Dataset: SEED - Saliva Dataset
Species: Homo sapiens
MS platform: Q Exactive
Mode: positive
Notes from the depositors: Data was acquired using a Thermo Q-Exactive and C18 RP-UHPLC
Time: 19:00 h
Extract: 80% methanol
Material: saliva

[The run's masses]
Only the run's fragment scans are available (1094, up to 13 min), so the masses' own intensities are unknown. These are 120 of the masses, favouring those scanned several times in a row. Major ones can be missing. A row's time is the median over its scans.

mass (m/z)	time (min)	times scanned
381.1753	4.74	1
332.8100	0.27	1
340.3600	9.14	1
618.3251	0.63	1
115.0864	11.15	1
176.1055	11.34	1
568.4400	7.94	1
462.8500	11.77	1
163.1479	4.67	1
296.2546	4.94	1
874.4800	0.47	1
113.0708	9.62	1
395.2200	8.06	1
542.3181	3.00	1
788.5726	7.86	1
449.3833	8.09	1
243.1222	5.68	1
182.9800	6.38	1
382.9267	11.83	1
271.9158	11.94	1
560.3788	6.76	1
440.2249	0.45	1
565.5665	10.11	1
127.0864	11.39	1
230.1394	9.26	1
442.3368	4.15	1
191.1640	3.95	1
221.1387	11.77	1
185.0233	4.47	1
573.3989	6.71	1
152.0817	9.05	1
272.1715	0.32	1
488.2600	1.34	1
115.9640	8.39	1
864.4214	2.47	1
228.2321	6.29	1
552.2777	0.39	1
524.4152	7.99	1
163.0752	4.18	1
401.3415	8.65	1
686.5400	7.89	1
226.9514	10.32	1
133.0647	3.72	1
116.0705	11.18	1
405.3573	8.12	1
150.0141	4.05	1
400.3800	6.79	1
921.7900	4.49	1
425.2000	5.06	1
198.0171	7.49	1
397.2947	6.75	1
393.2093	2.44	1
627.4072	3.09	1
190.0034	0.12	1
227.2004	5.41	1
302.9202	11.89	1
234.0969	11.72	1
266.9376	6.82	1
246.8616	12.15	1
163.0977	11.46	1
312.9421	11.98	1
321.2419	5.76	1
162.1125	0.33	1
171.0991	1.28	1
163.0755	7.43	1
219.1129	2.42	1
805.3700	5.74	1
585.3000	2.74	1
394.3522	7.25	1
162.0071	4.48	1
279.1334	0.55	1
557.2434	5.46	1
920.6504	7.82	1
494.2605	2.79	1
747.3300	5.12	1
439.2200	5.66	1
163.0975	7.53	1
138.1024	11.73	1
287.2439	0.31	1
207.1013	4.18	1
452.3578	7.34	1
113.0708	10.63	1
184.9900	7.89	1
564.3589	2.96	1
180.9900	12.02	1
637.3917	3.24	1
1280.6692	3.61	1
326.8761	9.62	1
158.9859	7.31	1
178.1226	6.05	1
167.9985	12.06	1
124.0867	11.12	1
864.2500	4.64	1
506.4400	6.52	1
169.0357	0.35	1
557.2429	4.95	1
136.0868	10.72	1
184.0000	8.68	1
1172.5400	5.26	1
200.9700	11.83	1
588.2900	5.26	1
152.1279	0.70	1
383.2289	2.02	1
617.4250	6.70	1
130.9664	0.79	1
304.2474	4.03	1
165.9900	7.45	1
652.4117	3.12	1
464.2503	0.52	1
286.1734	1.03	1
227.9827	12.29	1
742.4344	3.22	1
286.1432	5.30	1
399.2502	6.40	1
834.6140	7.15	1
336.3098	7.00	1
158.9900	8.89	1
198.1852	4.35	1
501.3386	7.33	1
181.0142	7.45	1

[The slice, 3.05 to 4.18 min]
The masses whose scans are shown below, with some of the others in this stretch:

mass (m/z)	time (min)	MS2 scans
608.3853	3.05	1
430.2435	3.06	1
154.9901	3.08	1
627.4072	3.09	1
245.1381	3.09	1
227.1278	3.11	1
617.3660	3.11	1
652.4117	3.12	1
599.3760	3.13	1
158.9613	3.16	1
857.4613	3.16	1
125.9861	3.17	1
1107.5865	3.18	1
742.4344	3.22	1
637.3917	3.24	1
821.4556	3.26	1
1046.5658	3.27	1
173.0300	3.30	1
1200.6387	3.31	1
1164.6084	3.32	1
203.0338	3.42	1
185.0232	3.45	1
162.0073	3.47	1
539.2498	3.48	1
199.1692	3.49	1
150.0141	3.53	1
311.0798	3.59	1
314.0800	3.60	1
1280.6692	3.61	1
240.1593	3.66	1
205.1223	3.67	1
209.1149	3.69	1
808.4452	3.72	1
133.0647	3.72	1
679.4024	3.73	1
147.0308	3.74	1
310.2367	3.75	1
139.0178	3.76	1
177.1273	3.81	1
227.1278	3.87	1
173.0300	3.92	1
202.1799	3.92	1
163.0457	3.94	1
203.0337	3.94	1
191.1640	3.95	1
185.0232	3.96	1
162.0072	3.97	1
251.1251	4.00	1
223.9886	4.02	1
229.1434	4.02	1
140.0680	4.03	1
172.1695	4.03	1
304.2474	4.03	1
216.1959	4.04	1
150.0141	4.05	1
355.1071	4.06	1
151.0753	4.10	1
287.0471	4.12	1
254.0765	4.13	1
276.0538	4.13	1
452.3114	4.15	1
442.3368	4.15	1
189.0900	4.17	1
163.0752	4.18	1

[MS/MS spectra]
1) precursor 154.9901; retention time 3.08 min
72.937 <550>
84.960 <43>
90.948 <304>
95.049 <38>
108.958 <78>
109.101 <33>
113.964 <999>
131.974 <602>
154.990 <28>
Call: Reads as inorganic or metal-containing ion. Confidence 0.80.

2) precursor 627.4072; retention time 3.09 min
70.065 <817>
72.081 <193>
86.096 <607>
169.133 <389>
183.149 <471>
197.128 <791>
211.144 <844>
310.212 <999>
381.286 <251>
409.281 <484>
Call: Likely formula C30H54N6O8 ([M+H]+, ion C30H55N6O8+). Confidence 1.00.

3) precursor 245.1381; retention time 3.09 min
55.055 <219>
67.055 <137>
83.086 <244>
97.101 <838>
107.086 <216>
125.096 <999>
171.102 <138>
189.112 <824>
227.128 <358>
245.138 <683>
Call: Peaks explained: 125.096 C8H13O+, 97.101 C7H13+. The ion is C12H21O5+. Confidence 1.00.

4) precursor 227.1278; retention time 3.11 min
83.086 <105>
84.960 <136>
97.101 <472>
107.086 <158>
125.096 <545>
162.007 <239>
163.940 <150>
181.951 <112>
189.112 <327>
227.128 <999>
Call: Tentative composition C12H19O4+. Confidence 0.72.

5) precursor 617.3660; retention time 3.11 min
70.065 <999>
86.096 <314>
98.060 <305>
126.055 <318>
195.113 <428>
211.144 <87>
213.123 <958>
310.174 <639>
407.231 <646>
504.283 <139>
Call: Likely formula C31H48N6O7 ([M+H]+, ion C31H49N6O7+). Confidence 0.98.
Ranked candidates for C31H48N6O7 [M+H]+: CC(C)CC(N)C(=O)N1CCCC1C(=O)N1CCCC1C(=O)N1CCCC1C(=O)N1CCCC1C(=O)N1CCCC1C(=O)O (0.23); CCC(C)C(N)C(=O)N1CCCC1C(=O)N1CCCC1C(=O)N1CCCC1C(=O)N1CCCC1C(=O)N1CCCC1C(=O)O (in silico) (0.12); something else (0.65)

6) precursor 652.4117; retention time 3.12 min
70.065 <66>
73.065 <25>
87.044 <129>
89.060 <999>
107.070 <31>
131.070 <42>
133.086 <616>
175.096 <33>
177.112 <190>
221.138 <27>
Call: Fragments: 177.112 C8H17O4+, 133.086 C6H13O3+, 89.060 C4H9O2+. Tentative composition C28H62NO15+. Confidence 0.90. Class: Organooxygen compounds.

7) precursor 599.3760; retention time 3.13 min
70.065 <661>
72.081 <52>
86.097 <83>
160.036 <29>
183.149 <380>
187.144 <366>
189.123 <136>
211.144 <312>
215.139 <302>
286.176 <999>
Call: The ion is C28H51N6O8+. Confidence 0.99. Class: Polypeptides.

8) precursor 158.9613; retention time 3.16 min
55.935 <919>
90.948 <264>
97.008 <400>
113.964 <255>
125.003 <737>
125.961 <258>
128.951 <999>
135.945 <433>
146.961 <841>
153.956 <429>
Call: Reads as salt cluster ion. Confidence 0.80.

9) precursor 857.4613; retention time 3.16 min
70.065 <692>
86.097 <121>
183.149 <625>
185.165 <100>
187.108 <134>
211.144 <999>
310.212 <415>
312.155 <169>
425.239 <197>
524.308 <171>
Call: Fragments: 211.144 C11H19N2O2+, 183.149 C10H19N2O+, 70.065 C4H8N+. Likely formula C38H64N8O14 ([M+H]+, ion C38H65N8O14+). Confidence 0.98.

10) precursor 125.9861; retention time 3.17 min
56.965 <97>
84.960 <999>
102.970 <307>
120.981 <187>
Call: Likely calcium adduct ion: CaC3H4NO2+. Confidence 0.65.

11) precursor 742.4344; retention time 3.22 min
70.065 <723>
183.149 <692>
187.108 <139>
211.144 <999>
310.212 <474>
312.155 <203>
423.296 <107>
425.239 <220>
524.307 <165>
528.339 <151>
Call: Assigned product ions: 312.155 C14H22N3O5+, 310.212 C16H28N3O3+, 211.144 C11H19N2O2+, 187.108 C8H15N2O3+, 183.149 C10H19N2O+, 70.065 C4H8N+. Likely formula C34H59N7O11 ([M+H]+, ion C34H60N7O11+). Confidence 1.00. Class: Carboxylic acids and derivatives.

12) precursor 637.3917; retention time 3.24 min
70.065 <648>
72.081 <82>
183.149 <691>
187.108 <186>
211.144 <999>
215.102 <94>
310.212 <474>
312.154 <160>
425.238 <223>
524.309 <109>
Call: Likely formula C31H52N6O8 ([M+H]+, ion C31H53N6O8+). Confidence 0.99.

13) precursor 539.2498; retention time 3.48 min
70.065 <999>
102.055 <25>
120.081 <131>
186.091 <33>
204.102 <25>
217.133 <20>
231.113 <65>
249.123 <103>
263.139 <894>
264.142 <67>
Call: The ion is C28H35N4O7+. Confidence 0.99. Class: Polypeptides.

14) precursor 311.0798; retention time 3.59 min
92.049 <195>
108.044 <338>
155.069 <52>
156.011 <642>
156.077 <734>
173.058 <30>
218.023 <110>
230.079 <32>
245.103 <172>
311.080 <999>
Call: Peaks explained: 156.077 C6H10N3O2+, 156.011 C6H6NO2S+, 108.044 C6H6NO+, 92.049 C6H6N+. C12H14N4O4S, seen as [M+H]+. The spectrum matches Sulfadimethoxine, COc1cc(NS(=O)(=O)c2ccc(N)cc2)nc(OC)n1 (MSI level 2). Ambiguous: Sulfadoxine (COc1ncnc(NS(=O)(=O)c2ccc(N)cc2)c1OC) fits too. Class: Benzenoids / Benzene and substituted derivatives.

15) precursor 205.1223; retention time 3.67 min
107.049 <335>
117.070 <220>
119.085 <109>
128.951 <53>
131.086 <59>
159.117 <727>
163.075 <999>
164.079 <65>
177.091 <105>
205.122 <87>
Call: [M+H-H2O]+ of C13H18O3: 2-Hydroxyibuprofen, CC(C(=O)O)c1ccc(CC(C)(C)O)cc1. Confidence 0.93. Class: Phenylpropanoic acids.
Ranked candidates for C13H18O3 [M+H-H2O]+: 2-Hydroxyibuprofen, CC(C(=O)O)c1ccc(CC(C)(C)O)cc1 (0.93); 1-Hydroxyibuprofen, CC(C(=O)O)c1ccc(C(O)C(C)C)cc1 (0.03); something else (0.04)

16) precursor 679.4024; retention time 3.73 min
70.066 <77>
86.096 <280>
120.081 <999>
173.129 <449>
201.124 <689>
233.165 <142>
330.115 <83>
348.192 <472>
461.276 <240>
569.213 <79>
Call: Fragments: 201.124 C9H17N2O3+, 120.081 C8H10N+. Likely formula C33H54N6O9 ([M+H]+, ion C33H55N6O9+). Confidence 0.98. Class: Polypeptides.

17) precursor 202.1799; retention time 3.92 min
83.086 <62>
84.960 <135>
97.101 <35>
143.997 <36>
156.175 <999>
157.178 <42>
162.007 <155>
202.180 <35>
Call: Likely formula C11H23NO2 ([M+H]+, ion C11H24NO2+). Confidence 0.99. Class: Carboxylic acids and derivatives.
Ranked candidates for C11H23NO2 [M+H]+: 2-aminoundecanoic acid, CCCCCCCCCC(N)C(=O)O (0.45); CC(C)CCCCCCC(N)C(=O)O (in silico) (0.07); something else (0.48)

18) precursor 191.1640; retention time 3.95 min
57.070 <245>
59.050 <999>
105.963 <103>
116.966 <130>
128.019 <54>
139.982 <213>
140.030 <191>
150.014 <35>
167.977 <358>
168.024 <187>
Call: Likely formula C10H22O3 ([M+H]+, ion C10H23O3+). Confidence 0.93. Class: Organooxygen compounds.
Ranked candidates for C10H22O3 [M+H]+: 1-(1-butoxypropan-2-yloxy)propan-2-ol, CCCCOCC(C)OCC(C)O (0.13); 3-(3-butoxypropoxy)propan-1-ol, CCCCOCCCOCCCO (in silico) (0.05); 2-(2-butoxypropoxy)propan-1-ol, CCCCOC(C)COC(C)CO (0.03); something else (0.79)

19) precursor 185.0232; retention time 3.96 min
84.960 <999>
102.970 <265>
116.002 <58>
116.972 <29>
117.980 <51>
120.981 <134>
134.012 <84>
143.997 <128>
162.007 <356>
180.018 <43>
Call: Likely calcium adduct ion: CaC5H9N2O3+. Confidence 0.93.

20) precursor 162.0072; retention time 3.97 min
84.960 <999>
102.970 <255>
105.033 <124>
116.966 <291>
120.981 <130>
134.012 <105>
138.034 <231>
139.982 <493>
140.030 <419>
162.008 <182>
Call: Reads as inorganic or metal-containing ion. Confidence 0.80.

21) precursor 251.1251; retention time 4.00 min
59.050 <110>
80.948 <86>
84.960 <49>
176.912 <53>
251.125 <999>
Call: Tentative composition C12H20NaO4+.

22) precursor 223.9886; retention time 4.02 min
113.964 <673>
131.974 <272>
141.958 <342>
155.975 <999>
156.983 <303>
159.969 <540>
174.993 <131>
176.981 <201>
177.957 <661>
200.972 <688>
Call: Reads as inorganic or metal-containing ion. Confidence 0.80.

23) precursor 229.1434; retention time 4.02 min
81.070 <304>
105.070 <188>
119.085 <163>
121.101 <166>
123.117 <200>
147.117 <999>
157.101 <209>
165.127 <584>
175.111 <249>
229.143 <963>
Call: [M+H]+ of C12H20O4. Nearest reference: FA 12:2;O2; the fit is partial. (fatty acid)

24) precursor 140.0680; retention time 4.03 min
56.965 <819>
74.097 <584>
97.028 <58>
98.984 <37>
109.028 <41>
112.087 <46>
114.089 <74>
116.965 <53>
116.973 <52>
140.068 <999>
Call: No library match. No confident formula.

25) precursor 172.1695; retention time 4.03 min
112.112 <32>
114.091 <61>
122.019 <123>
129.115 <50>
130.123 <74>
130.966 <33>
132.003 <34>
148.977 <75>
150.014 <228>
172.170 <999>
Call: Assigned product ions: 130.123 C7H16NO+, 114.091 C6H12NO+. Likely formula C10H21NO ([M+H]+, ion C10H22NO+).

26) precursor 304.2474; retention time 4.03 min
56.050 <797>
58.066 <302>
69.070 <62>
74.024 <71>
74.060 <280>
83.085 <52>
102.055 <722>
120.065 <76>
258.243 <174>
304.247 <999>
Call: Fragment formulas: 258.243 C15H32NO2+, 120.065 C4H10NO3+, 102.055 C4H8NO2+, 74.060 C3H8NO+, 58.066 C3H8N+, 56.050 C3H6N+. Likely formula C16H33NO4 ([M+H]+, ion C16H34NO4+). Confidence 0.83.

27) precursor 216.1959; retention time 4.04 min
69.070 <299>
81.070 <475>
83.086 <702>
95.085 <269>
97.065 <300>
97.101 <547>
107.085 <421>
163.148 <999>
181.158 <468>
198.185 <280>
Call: The ion is C12H26NO2+. Confidence 1.00. Class: Fatty Acyls.

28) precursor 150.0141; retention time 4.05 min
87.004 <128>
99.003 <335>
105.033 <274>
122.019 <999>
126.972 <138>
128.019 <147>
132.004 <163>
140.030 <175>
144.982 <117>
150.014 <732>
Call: Likely magnesium adduct ion: MgC4H7O3Na+. Confidence 0.51.

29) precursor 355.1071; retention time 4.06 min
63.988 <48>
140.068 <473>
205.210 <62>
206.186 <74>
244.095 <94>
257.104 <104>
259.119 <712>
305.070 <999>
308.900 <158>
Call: Likely formula C14H18N4O5S ([M+H]+, ion C14H19N4O5S+). Confidence 0.90.

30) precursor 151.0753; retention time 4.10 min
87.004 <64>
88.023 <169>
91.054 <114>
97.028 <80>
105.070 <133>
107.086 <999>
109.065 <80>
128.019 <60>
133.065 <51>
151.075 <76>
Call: Likely formula C9H10O2 ([M+H]+, ion C9H11O2+). Confidence 1.00. Class: Benzene and substituted derivatives.
Ranked candidates for C9H10O2 [M+H]+: 3,4-Dimethylbenzoic acid, Cc1ccc(C(=O)O)cc1C (0.21); 2,3-dimethylbenzoic acid, Cc1cccc(C(=O)O)c1C (0.08); 3,5-dimethylbenzoic acid, Cc1cc(C)cc(C(=O)O)c1 (0.08); 2,4-dimethylbenzoic acid, Cc1ccc(C(=O)O)c(C)c1 (0.05); something else (0.58)

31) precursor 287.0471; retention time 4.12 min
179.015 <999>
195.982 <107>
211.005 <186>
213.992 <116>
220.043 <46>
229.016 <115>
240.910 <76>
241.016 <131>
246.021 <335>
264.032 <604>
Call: Likely iron adduct ion: FeC13H15N2O2+. Confidence 0.63.

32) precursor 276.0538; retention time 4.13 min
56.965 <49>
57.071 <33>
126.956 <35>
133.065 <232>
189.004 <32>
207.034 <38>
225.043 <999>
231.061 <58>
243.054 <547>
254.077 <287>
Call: Reads as siloxane background ion. Confidence 0.95.

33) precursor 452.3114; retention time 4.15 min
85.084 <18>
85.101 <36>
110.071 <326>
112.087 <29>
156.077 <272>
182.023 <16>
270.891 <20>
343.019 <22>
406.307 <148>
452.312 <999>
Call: Fragment formulas: 406.307 C23H40N3O3+, 156.077 C6H10N3O2+, 110.071 C5H8N3+, 85.101 C6H13+. Likely formula C24H41N3O5 ([M+H]+, ion C24H42N3O5+). Confidence 0.93. Class: Carboxylic acids and derivatives.
Ranked candidates for C24H41N3O5 [M+H]+: O=C(O)CCCCCCCCCCCCCCCCC(=O)NC(Cc1cnc[nH]1)C(=O)O (in silico) (0.12); O=C(CCCCCCCC1OC1CCCCCCCCO)NC(Cc1cnc[nH]1)C(=O)O (in silico) (0.04); something else (0.84)

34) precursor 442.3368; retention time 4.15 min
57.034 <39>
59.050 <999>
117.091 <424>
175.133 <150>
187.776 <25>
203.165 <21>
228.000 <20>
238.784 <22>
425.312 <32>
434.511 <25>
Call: [M+NH4]+ of C21H44O8, probably PPG (7), CC(O)COC(C)COC(C)COC(C)COC(C)COC(C)COC(C)CO. Confidence 0.85. Class: Organooxygen compounds.
Ranked candidates for C21H44O8 [M+NH4]+: PPG (7), CC(O)COC(C)COC(C)COC(C)COC(C)COC(C)COC(C)CO (0.85); CC(O)COCC(C)OCC(C)OCC(C)OCC(C)OCC(C)OCC(C)O (0.03); something else (0.12)

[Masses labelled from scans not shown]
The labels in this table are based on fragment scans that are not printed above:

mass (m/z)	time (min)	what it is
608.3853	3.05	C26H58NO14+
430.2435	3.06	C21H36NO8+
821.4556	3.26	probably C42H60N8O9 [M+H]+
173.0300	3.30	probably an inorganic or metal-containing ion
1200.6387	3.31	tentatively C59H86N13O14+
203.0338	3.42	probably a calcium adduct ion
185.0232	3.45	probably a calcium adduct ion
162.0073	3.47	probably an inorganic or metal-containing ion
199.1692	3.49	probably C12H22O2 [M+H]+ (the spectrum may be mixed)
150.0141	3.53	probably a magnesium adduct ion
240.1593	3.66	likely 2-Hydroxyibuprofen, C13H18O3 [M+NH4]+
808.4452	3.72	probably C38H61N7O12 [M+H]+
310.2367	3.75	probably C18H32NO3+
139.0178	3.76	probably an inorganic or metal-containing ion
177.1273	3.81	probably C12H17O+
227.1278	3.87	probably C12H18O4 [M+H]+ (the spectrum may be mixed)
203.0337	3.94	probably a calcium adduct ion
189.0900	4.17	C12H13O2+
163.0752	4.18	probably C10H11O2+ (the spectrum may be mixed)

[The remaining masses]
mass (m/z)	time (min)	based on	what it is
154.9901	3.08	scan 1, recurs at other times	probably an inorganic or metal-containing ion (perhaps background, or a peak's tail)
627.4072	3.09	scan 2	probably C30H54N6O8 [M+H]+
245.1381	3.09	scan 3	C12H21O5+
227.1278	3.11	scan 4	tentatively C12H19O4+
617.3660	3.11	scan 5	probably C31H48N6O7 [M+H]+
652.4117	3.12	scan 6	tentatively C28H62NO15+
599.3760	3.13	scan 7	C28H51N6O8+
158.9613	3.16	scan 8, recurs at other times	probably a salt cluster ion (perhaps background, or a peak's tail)
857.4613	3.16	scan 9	probably C38H64N8O14 [M+H]+
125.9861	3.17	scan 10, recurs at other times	probably a calcium adduct ion (perhaps background, or a peak's tail)
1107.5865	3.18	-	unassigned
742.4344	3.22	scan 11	probably C34H59N7O11 [M+H]+
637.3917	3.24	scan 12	probably C31H52N6O8 [M+H]+
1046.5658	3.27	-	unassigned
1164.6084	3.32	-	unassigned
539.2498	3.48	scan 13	C28H35N4O7+
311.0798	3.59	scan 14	putatively Sulfadimethoxine or an isomer, C12H14N4O4S [M+H]+, often an added standard
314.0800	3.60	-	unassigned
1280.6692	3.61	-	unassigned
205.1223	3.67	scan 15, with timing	probably [M+H-H2O]+ of the molecule that gives 240.1593 (likely 2-Hydroxyibuprofen)
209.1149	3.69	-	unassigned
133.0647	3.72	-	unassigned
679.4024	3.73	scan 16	probably C33H54N6O9 [M+H]+
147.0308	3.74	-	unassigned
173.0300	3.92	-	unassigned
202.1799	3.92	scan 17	probably C11H23NO2 [M+H]+
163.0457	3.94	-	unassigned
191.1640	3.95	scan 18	probably C10H22O3 [M+H]+
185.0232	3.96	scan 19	probably a calcium adduct ion
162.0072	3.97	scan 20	probably an inorganic or metal-containing ion
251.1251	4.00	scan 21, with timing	probably [M+Na]+ of the molecule that gives 229.1434 (tentatively FA 12:2;O2 or an isomer)
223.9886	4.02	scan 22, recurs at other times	probably an inorganic or metal-containing ion (perhaps background, or a peak's tail)
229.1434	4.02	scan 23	tentatively FA 12:2;O2 or an isomer, C12H20O4 [M+H]+
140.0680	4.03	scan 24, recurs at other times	unassigned (perhaps background, or a peak's tail)
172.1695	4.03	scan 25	probably C10H21NO [M+H]+
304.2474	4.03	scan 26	probably C16H33NO4 [M+H]+
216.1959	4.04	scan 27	C12H26NO2+
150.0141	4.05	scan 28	probably a magnesium adduct ion
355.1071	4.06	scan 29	probably C14H18N4O5S [M+H]+
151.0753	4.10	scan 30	probably C9H10O2 [M+H]+
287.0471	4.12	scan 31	probably an iron adduct ion
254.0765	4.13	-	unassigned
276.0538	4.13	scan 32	probably a siloxane background ion
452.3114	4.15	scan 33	probably C24H41N3O5 [M+H]+
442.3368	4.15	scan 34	likely PPG (7), C21H44O8 [M+NH4]+, usually a lab contaminant

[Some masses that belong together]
- At 3.66 min, 2 masses probably come from one molecule, likely 2-Hydroxyibuprofen (C13H18O3): 240.1593 [M+NH4]+ and 205.1223 [M+H-H2O]+.
- At 4.02 min, 2 masses probably come from one molecule, tentatively FA 12:2;O2 or an isomer (C12H20O4): 229.1434 [M+H]+ and 251.1251 [M+Na]+.